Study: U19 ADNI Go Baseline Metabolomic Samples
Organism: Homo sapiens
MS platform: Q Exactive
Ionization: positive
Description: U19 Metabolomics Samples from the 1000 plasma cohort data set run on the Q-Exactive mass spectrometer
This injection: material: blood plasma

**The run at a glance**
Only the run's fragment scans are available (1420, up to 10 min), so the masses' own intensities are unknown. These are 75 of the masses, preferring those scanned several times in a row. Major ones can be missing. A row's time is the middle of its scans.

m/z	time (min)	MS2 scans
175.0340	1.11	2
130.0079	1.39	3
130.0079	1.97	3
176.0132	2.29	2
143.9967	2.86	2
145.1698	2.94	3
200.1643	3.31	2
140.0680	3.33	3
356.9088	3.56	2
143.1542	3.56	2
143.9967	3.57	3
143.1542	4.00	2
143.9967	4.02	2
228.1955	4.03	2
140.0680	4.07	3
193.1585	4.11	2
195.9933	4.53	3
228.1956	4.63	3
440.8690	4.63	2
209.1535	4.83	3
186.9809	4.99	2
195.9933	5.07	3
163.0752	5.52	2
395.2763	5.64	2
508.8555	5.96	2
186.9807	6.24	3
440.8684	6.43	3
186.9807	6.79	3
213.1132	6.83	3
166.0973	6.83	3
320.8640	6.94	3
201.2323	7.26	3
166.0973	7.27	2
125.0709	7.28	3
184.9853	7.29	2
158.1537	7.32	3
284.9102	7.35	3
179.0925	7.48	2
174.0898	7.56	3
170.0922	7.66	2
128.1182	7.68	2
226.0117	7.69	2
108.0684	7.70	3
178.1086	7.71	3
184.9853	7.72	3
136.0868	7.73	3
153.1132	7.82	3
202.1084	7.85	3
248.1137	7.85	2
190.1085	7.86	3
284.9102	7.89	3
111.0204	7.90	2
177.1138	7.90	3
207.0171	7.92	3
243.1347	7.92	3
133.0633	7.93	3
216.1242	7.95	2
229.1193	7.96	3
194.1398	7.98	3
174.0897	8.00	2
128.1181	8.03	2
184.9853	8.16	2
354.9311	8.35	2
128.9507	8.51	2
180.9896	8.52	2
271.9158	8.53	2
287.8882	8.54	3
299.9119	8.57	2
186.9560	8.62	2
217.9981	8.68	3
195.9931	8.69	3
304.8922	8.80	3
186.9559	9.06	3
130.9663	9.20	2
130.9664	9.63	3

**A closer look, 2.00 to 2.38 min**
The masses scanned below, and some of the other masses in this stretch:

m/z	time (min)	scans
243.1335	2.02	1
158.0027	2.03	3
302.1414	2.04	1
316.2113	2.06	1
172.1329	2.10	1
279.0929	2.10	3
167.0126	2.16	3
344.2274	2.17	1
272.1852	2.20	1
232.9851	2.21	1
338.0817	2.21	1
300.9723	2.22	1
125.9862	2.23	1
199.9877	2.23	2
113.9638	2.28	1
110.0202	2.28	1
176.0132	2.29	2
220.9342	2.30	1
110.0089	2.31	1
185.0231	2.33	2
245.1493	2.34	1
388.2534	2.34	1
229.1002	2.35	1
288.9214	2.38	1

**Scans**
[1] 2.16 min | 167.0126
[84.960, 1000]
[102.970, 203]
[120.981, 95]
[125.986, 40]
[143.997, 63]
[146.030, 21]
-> Reads as inorganic or metal-containing ion.

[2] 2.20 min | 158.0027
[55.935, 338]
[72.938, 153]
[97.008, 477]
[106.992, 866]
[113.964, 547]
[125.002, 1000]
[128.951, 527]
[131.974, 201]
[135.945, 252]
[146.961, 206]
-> Reads as iron adduct ion (FeC5H10O2+). This scan alone may not settle the call.

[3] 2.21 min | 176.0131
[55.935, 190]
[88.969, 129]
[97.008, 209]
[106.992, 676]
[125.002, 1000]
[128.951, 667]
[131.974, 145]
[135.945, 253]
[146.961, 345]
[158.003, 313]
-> Reads as inorganic or metal-containing ion. This scan alone may not settle the call.

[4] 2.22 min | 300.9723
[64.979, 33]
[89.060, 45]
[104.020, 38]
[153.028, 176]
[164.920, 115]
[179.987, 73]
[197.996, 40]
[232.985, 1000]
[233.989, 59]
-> Reads as inorganic or metal-containing ion.

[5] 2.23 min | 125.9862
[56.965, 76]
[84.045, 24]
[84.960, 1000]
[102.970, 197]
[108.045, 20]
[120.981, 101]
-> Reads as calcium adduct ion (CaC3H4NO2+).

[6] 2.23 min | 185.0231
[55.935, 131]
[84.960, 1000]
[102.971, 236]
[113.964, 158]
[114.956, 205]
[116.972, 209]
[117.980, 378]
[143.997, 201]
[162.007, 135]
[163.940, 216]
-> Reads as inorganic or metal-containing ion.

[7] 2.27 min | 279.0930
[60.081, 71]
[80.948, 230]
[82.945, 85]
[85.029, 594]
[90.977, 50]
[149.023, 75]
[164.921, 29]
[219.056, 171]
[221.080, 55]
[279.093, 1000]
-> Best ion formula, uncertain: C18H16OP+. This scan alone may not settle the call.

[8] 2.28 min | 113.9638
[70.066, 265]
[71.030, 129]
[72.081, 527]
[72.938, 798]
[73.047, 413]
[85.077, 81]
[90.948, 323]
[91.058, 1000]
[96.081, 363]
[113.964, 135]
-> Reads as iron adduct ion (FeC2H4NO+). This scan alone may not settle the call.

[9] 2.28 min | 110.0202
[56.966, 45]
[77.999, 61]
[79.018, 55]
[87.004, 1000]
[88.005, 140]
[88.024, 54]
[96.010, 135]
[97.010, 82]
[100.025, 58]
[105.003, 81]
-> Reads as inorganic or metal-containing ion. This scan alone may not settle the call.

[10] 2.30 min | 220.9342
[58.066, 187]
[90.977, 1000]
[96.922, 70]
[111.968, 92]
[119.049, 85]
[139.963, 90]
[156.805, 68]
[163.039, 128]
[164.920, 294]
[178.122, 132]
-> Reads as inorganic or metal-containing ion.

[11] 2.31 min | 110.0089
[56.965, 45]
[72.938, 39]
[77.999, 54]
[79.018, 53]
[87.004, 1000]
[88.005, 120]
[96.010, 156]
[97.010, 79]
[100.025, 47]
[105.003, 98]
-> Reads as magnesium adduct ion (MgC3H4NO2+).

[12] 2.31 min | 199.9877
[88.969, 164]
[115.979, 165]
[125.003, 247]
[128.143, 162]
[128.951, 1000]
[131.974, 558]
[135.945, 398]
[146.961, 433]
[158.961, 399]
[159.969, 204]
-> Reads as inorganic or metal-containing ion.

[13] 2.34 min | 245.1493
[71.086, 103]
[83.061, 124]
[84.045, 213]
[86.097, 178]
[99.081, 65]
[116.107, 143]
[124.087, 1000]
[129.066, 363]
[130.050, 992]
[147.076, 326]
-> Mass differences fit C5H7NO3 to 116.107. Tentatively hexanoylglutamine, CCCCCC(=O)NC(CCC(N)=O)C(=O)O (C11H20N2O4, [M+H]+). Likely class: Carboxylic acids and derivatives.
Ranked candidates for C11H20N2O4 [M+H]+: hexanoylglutamine, CCCCCC(=O)NC(CCC(N)=O)C(=O)O, p=0.54 | isocaproylglutamine, CC(C)CCC(=O)NC(CCC(N)=O)C(=O)O, p=0.05 | other, p=0.41

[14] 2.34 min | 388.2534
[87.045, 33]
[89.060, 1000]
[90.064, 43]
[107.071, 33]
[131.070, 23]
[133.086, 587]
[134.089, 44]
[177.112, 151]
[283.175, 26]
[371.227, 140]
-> Mass differences fit NH3 to 371.227. Likely Octaethylene glycol, OCCOCCOCCOCCOCCOCCOCCOCCO (C16H34O9, [M+NH4]+). Likely class: Organooxygen compounds.
Ranked candidates for C16H34O9 [M+NH4]+: Octaethylene glycol, OCCOCCOCCOCCOCCOCCOCCOCCO, p=0.89 | other, p=0.11

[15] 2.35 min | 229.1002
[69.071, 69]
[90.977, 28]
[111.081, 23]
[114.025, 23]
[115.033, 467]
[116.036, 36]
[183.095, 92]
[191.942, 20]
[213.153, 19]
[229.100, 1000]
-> Mass differences fit CH2O2 to 183.095. C10H17N2O2S+; most likely C10H16N2O2S as [M+H]+. No structure assigned.

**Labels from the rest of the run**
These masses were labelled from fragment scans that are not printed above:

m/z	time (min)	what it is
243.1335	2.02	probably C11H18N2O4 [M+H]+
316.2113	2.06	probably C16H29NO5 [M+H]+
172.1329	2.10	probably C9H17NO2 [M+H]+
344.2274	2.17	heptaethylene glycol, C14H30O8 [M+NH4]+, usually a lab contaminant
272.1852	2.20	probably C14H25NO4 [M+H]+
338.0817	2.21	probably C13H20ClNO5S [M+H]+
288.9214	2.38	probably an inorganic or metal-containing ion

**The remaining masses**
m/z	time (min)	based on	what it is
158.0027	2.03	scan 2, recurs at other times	probably an iron adduct ion (perhaps background, or a peak's tail)
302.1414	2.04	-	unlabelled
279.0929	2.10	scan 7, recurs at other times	tentatively C18H16OP+ (perhaps background, or a peak's tail)
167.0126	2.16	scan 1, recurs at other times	probably an inorganic or metal-containing ion (perhaps background, or a peak's tail)
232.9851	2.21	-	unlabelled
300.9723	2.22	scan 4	probably an inorganic or metal-containing ion
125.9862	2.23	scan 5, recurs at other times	probably a calcium adduct ion (perhaps background, or a peak's tail)
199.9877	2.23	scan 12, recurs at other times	probably an inorganic or metal-containing ion (perhaps background, or a peak's tail)
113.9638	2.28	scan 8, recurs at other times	probably an iron adduct ion (perhaps background, or a peak's tail)
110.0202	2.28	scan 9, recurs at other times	probably an inorganic or metal-containing ion (perhaps background, or a peak's tail)
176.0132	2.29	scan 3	probably an inorganic or metal-containing ion
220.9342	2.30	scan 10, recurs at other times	probably an inorganic or metal-containing ion (perhaps background, or a peak's tail)
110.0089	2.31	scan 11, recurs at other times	probably a magnesium adduct ion (perhaps background, or a peak's tail)
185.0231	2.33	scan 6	probably an inorganic or metal-containing ion
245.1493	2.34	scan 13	tentatively hexanoylglutamine, C11H20N2O4 [M+H]+
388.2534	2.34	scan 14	likely Octaethylene glycol, C16H34O9 [M+NH4]+, usually a lab contaminant
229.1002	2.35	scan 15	probably C10H16N2O2S [M+H]+